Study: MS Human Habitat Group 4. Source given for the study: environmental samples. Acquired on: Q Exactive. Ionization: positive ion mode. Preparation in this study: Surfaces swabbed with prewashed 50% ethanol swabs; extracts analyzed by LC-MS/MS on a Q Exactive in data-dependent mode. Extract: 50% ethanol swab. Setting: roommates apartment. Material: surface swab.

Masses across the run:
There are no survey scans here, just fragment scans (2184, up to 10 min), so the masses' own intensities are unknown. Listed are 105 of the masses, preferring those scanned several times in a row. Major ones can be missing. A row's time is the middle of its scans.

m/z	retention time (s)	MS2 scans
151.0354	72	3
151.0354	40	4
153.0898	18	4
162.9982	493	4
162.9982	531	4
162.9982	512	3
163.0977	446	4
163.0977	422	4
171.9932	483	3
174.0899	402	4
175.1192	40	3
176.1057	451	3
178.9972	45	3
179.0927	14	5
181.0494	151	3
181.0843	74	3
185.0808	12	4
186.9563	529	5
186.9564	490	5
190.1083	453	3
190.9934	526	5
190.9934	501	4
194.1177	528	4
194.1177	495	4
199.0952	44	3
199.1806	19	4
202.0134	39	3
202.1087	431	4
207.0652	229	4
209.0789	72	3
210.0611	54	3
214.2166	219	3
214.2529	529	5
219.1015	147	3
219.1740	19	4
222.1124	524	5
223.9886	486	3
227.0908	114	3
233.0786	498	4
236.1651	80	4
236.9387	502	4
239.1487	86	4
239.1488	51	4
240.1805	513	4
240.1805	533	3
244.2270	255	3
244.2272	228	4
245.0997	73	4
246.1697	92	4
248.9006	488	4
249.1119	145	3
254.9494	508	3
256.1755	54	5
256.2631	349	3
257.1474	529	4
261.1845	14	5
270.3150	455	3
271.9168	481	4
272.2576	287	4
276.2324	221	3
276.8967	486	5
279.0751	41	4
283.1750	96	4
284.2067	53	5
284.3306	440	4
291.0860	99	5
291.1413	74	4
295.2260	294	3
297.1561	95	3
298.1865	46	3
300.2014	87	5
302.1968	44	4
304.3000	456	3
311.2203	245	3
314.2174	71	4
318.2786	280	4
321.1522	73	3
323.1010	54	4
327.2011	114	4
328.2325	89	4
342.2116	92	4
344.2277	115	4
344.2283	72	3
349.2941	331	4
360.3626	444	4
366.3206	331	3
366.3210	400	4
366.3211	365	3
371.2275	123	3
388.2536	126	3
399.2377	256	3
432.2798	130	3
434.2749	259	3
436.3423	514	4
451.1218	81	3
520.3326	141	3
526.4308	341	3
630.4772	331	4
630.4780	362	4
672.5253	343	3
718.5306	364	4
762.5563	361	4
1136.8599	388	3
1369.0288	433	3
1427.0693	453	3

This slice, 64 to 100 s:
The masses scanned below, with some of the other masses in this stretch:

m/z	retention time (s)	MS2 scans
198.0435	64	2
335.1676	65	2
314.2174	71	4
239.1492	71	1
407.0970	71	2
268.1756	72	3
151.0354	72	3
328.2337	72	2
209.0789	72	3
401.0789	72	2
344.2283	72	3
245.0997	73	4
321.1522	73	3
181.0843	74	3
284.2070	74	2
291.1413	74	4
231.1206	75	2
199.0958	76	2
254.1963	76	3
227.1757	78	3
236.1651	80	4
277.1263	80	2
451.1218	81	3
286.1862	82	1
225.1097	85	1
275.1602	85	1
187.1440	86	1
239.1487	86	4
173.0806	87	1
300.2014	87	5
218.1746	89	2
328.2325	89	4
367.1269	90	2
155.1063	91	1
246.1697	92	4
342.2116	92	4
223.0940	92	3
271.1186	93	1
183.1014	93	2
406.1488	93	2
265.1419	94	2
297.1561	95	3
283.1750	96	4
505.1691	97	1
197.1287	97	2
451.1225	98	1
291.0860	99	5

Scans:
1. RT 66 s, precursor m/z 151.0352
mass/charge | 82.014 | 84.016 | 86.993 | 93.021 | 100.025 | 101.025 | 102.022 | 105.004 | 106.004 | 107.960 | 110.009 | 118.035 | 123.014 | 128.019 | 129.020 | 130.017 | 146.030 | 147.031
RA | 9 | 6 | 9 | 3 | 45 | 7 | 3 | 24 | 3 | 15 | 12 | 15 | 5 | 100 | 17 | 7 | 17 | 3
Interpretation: Reads as magnesium adduct ion (MgC5H7N2O2+).

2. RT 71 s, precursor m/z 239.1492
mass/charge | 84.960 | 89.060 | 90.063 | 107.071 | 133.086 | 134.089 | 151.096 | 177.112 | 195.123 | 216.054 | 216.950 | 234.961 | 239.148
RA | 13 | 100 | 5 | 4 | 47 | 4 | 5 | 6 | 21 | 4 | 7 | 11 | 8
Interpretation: The ion is C10H23O6+. Class: Organooxygen compounds. Possibly formed in the source.
Peak assignments:
  m/z 239.148 precursor
  m/z 195.123 C8H19O5+ (loss of C2H4O)
  m/z 177.112 C8H17O4+ (loss of C2H6O2)
  m/z 151.096 C6H15O4+ (loss of C4H8O2)
  m/z 107.071 C4H11O3+
  m/z 89.060 C4H9O2+

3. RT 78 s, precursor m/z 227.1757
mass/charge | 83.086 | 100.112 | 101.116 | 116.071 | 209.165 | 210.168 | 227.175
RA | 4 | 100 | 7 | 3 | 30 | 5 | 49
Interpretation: The ion is C12H23N2O2+.
Peak assignments:
  m/z 227.175 precursor
  m/z 209.165 C12H21N2O+ (loss of H2O)
  m/z 100.112 C6H14N+
  m/z 83.086 C6H11+

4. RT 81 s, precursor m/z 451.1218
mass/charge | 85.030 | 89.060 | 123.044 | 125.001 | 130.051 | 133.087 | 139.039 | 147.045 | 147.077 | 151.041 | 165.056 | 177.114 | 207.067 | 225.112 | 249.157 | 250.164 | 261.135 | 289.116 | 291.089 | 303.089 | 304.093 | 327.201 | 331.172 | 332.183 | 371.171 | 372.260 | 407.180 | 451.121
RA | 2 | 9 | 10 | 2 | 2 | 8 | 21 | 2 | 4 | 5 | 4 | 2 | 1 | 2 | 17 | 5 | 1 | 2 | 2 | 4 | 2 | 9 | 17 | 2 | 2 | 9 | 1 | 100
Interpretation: Small ions: 123.044 C7H7O2+, 89.060 C4H9O2+. Often a marker: 89.060 (polyethylene glycol unit); isomers are possible.

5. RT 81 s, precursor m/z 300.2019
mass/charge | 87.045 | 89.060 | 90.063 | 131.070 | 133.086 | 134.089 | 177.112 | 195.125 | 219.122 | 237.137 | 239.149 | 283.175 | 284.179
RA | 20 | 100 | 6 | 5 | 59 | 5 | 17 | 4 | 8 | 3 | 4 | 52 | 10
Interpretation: Hexaethylene glycol, OCCOCCOCCOCCOCCOCCO; C12H26O7, [M+NH4]+. No standard was run. Class: Organooxygen compounds.
Candidates for C12H26O7 [M+NH4]+, with the chance of each:
  Hexaethylene glycol, OCCOCCOCCOCCOCCOCCO, p=0.92
  other, p=0.08
Peak assignments:
  m/z 283.175 C12H27O7+ (loss of NH3)
  m/z 239.149 C10H23O6+ from *OCCOCCOCCOCCOCCO
  m/z 219.122 C10H19O5+
  m/z 131.070 C6H11O3+
  m/z 89.060 C4H9O2+ from *CCOCCO
  m/z 87.045 C4H7O2+

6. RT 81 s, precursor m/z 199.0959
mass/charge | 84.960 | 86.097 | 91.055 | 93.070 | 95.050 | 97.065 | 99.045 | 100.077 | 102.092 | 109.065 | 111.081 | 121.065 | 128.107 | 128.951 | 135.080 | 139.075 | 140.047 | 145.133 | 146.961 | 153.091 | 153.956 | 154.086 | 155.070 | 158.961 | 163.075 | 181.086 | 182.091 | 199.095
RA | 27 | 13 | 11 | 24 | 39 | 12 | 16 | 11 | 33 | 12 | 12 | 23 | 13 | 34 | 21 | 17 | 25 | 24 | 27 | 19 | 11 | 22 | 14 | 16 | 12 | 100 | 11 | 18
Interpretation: Mass differences fit H2O to 181.086, CH2O2 to 153.091, C2H4O2 to 139.075, CH2O2 + H2O to 135.080. Small ions: 135.080 C9H11O+, 121.065 C8H9O+, 111.081 C7H11O+, 109.065 C7H9O+, 99.045 C5H7O2+, 97.065 C6H9O+, 95.050 C6H7O+, 93.070 C7H9+, 91.055 C7H7+.

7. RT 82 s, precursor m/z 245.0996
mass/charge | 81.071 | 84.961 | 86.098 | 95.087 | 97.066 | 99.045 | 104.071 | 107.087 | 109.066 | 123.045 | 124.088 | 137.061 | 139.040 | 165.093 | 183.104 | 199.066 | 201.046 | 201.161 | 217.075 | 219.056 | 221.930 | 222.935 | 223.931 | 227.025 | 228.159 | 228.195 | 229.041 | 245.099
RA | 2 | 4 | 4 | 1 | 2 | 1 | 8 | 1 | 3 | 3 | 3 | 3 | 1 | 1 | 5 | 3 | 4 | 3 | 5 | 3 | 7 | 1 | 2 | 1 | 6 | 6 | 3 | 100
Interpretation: Small ions: 104.071 C4H10NO2+.

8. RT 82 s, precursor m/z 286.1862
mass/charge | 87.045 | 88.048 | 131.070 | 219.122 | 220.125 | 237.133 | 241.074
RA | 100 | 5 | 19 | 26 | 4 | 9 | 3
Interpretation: Likely formula C11H24O7 ([M+NH4]+, ion C11H28NO7+).
Candidates for C11H24O7 [M+NH4]+, with the chance of each:
  COC(O)COCCOCCOCCOCCO, p=0.15
  other, p=0.85
Peak assignments:
  m/z 237.133 C10H21O6+
  m/z 219.122 C10H19O5+
  m/z 131.070 C6H11O3+
  m/z 87.045 C4H7O2+

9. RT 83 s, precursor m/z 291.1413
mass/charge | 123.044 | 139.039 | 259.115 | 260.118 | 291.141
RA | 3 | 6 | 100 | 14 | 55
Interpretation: Tentative composition C11H24NaO7+. This ion alone may not settle the call.
Peak assignments:
  m/z 291.141 precursor
  m/z 259.115 C10H20NaO6+ (loss of CH4O)
  m/z 139.039 C7H7O3+

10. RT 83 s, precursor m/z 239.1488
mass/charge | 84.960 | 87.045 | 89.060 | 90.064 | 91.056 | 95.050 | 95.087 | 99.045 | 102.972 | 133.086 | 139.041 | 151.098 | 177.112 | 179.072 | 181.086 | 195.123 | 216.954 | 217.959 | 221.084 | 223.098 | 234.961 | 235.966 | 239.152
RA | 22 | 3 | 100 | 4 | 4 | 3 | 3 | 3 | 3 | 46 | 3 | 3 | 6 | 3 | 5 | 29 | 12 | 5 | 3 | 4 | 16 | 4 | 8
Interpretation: The ion is C10H23O6+. Class: Organooxygen compounds. Possibly formed in the source.
Peak assignments:
  m/z 195.123 C8H19O5+ (loss of C2H4O)
  m/z 177.112 C8H17O4+ (loss of C2H6O2)
  m/z 89.060 C4H9O2+

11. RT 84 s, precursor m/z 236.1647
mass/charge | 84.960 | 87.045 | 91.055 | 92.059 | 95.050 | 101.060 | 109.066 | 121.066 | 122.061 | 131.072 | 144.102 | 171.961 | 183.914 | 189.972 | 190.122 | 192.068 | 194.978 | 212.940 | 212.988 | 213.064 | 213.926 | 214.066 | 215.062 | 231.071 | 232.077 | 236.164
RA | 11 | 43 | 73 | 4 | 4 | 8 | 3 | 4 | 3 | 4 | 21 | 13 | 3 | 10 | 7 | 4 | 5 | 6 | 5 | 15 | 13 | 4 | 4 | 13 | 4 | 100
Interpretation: Likely formula C14H21NO2 ([M+H]+, ion C14H22NO2+). This scan alone may not settle the call.
Peak assignments:
  m/z 236.164 precursor
  m/z 190.122 C12H16NO+ (loss of C2H6O)
  m/z 144.102 C7H14NO2+ (loss of C7H8)
  m/z 101.060 C5H9O2+
  m/z 91.055 C7H7+
  m/z 87.045 C4H7O2+

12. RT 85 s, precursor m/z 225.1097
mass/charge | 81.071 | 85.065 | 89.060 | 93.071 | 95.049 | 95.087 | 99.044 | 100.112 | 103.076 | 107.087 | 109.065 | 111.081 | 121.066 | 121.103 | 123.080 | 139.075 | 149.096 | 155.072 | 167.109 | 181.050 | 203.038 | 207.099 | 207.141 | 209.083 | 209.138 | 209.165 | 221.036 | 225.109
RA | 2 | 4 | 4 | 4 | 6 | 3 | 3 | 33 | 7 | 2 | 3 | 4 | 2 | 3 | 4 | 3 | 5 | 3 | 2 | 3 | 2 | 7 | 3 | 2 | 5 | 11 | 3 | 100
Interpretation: Likely formula C10H18O4 ([M+Na]+, ion C10H18NaO4+).

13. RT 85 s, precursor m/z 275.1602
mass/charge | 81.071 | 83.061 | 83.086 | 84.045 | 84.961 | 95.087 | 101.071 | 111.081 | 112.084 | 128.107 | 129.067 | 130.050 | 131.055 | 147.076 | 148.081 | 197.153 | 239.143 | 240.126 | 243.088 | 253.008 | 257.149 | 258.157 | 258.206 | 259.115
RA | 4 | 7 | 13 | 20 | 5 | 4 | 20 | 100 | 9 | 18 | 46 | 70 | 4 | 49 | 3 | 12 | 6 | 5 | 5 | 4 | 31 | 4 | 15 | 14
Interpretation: Likely formula C12H22N2O5 ([M+H]+, ion C12H23N2O5+). Class: Carboxylic acids and derivatives.
Peak assignments:
  m/z 257.149 C12H21N2O4+ (loss of H2O)
  m/z 147.076 C5H11N2O3+
  m/z 130.050 C5H8NO3+
  m/z 128.107 C7H14NO+
  m/z 111.081 C7H11O+
  m/z 101.071 C4H9N2O+
  m/z 84.045 C4H6NO+
  m/z 83.086 C6H11+
  m/z 83.061 C4H7N2+

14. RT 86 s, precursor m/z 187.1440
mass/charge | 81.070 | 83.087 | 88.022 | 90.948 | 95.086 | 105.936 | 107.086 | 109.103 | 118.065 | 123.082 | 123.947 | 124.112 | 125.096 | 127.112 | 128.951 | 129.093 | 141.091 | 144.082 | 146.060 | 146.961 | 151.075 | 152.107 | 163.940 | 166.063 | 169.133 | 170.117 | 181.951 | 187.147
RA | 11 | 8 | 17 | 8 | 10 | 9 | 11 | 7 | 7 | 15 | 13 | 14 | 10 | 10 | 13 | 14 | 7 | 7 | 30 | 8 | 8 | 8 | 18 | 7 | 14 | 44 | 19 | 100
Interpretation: Mass differences fit NH3 to 170.117, H2O to 169.133, H2O + NH3 to 152.107. Small ions: 141.091 C8H13O2+, 127.112 C8H15O+, 125.096 C8H13O+, 124.112 C8H14N+, 95.086 C7H11+, 81.070 C6H9+.

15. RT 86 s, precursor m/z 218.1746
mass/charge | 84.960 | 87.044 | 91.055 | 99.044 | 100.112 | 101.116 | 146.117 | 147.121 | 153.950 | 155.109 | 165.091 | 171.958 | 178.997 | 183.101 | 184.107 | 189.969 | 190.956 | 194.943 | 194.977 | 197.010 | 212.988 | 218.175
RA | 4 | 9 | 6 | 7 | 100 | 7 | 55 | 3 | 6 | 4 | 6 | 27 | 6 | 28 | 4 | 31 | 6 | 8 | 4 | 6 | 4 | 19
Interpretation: Tentative composition C11H24NO3+. This spectrum alone may not be enough to confirm it.
Peak assignments:
  m/z 218.175 precursor
  m/z 146.117 C7H16NO2+ (loss of C4H8O)
  m/z 100.112 C6H14N+
  m/z 99.044 C5H7O2+
  m/z 91.055 C7H7+
  m/z 87.044 C4H7O2+

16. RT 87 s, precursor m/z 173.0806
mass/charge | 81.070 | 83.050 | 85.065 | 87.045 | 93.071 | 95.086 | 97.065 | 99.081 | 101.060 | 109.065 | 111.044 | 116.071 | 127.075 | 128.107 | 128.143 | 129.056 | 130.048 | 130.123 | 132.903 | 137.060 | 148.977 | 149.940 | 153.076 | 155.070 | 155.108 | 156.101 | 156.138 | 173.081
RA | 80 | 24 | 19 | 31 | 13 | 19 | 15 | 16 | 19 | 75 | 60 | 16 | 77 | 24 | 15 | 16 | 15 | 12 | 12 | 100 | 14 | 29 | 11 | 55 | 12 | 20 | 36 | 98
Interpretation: The ion is C8H13O4+.
Peak assignments:
  m/z 173.081 precursor
  m/z 155.070 C8H11O3+ (loss of H2O)
  m/z 137.060 C8H9O2+ (loss of 2 H2O)
  m/z 127.075 C7H11O2+ (loss of CH2O2)
  m/z 111.044 C6H7O2+ (loss of C2H6O2)
  m/z 109.065 C7H9O+ (loss of CH2O2 + H2O)
  m/z 101.060 C5H9O2+ (loss of C3H4O2)
  m/z 99.081 C6H11O+ (loss of C2H2O3)
  m/z 97.065 C6H9O+ (loss of C2H4O3)
  m/z 95.086 C7H11+ (loss of CH2O4)
  m/z 87.045 C4H7O2+ (loss of C4H6O2)
  m/z 85.065 C5H9O+ (loss of C3H4O3)
  m/z 83.050 C5H7O+ (loss of C3H6O3)
  m/z 81.070 C6H9+ (loss of C2H4O4)

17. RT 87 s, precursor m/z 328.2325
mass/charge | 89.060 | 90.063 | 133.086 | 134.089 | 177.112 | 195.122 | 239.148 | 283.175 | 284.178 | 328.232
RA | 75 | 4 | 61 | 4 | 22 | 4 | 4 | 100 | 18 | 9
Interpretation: [M+NH4]+ of C14H30O7; best candidate, uncertain: CCOCCOCCOCCOCCOCCOCCO. Class: Organooxygen compounds.
Candidates for C14H30O7 [M+NH4]+, with the chance of each:
  CCOCCOCCOCCOCCOCCOCCO, p=0.62
  other, p=0.38
Peak assignments:
  m/z 328.232 precursor
  m/z 283.175 C12H27O7+ (loss of C2H7N)
  m/z 239.148 C10H23O6+ (loss of C4H11NO)
  m/z 195.122 C8H19O5+
  m/z 177.112 C8H17O4+
  m/z 89.060 C4H9O2+

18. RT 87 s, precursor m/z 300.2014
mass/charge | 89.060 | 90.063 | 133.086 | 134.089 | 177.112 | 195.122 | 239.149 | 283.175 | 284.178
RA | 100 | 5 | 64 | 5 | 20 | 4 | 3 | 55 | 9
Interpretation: Hexaethylene glycol, OCCOCCOCCOCCOCCOCCO; C12H26O7, [M+NH4]+. No standard was run. Class: Organooxygen compounds.
Candidates for C12H26O7 [M+NH4]+, with the chance of each:
  Hexaethylene glycol, OCCOCCOCCOCCOCCOCCO, p=0.94
  other, p=0.06
Peak assignments:
  m/z 283.175 C12H27O7+ (loss of NH3)
  m/z 89.060 C4H9O2+ from *CCOCCO

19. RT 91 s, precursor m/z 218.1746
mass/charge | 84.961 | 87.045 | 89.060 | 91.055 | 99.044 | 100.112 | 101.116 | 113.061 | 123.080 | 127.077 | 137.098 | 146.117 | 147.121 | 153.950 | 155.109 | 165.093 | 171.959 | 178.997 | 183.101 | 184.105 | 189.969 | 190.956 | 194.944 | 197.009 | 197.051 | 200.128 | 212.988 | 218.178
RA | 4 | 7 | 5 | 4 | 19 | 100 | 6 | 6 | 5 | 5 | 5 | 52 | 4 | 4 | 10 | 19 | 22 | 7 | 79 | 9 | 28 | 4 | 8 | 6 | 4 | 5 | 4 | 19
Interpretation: Likely formula C11H23NO3 ([M+H]+, ion C11H24NO3+). Class: Carboxylic acids and derivatives.
Peak assignments:
  m/z 146.117 C7H16NO2+ (loss of C4H8O)
  m/z 123.080 C8H11O+
  m/z 100.112 C6H14N+
  m/z 99.044 C5H7O2+
  m/z 91.055 C7H7+
  m/z 87.045 C4H7O2+

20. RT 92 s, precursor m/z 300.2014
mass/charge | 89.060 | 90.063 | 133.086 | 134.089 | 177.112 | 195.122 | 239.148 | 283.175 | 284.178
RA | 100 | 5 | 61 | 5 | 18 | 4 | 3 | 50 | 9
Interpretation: Hexaethylene glycol, OCCOCCOCCOCCOCCOCCO; C12H26O7, [M+NH4]+. No standard was run. Class: Organooxygen compounds.
Candidates for C12H26O7 [M+NH4]+, with the chance of each:
  Hexaethylene glycol, OCCOCCOCCOCCOCCOCCO, p=0.94
  other, p=0.06
Peak assignments:
  m/z 283.175 C12H27O7+ (loss of NH3)
  m/z 89.060 C4H9O2+ from *CCOCCO

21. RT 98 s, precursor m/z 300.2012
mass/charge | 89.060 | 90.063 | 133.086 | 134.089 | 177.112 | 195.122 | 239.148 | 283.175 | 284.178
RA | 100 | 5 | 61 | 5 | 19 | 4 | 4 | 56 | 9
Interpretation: Hexaethylene glycol, OCCOCCOCCOCCOCCOCCO; C12H26O7, [M+NH4]+. No standard was run. Class: Organooxygen compounds.
Candidates for C12H26O7 [M+NH4]+, with the chance of each:
  Hexaethylene glycol, OCCOCCOCCOCCOCCOCCO, p=0.94
  other, p=0.06
Peak assignments:
  m/z 283.175 C12H27O7+ (loss of NH3)
  m/z 89.060 C4H9O2+ from *CCOCCO

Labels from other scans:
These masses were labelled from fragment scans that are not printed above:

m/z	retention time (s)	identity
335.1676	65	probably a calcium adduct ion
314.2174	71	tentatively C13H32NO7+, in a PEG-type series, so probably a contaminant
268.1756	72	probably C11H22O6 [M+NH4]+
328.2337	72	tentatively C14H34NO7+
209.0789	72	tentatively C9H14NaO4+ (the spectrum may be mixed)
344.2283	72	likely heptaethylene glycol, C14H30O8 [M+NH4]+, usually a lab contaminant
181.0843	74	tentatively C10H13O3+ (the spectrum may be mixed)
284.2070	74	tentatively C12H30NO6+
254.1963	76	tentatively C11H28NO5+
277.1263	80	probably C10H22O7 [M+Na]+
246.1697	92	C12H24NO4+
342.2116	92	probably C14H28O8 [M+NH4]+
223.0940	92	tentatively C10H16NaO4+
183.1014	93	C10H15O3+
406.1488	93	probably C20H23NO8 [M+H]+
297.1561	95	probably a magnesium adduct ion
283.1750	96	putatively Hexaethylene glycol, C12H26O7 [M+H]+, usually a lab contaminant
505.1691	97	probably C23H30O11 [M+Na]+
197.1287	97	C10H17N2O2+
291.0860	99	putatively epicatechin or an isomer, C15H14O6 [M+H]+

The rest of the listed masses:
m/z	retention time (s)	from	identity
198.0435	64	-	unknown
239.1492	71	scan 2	C10H23O6+
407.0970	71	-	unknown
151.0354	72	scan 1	probably a magnesium adduct ion
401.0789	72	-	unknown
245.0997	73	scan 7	unknown
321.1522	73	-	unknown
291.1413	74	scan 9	tentatively C11H24NaO7+
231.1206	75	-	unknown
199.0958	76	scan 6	unknown
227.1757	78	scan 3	C12H23N2O2+
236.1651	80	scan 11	probably C14H21NO2 [M+H]+
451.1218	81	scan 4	unknown
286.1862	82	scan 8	probably C11H24O7 [M+NH4]+
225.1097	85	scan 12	probably C10H18O4 [M+Na]+
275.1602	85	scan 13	probably C12H22N2O5 [M+H]+
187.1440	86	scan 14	unknown
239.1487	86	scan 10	C10H23O6+, in a PEG-type series, so probably a contaminant
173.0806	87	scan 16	C8H13O4+
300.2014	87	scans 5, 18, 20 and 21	Hexaethylene glycol, C12H26O7 [M+NH4]+, usually a lab contaminant
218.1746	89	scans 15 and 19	probably C11H23NO3 [M+H]+
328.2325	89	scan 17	tentatively CCOCCOCCOCCOCCOCCOCCO, C14H30O7 [M+NH4]+, usually a lab contaminant
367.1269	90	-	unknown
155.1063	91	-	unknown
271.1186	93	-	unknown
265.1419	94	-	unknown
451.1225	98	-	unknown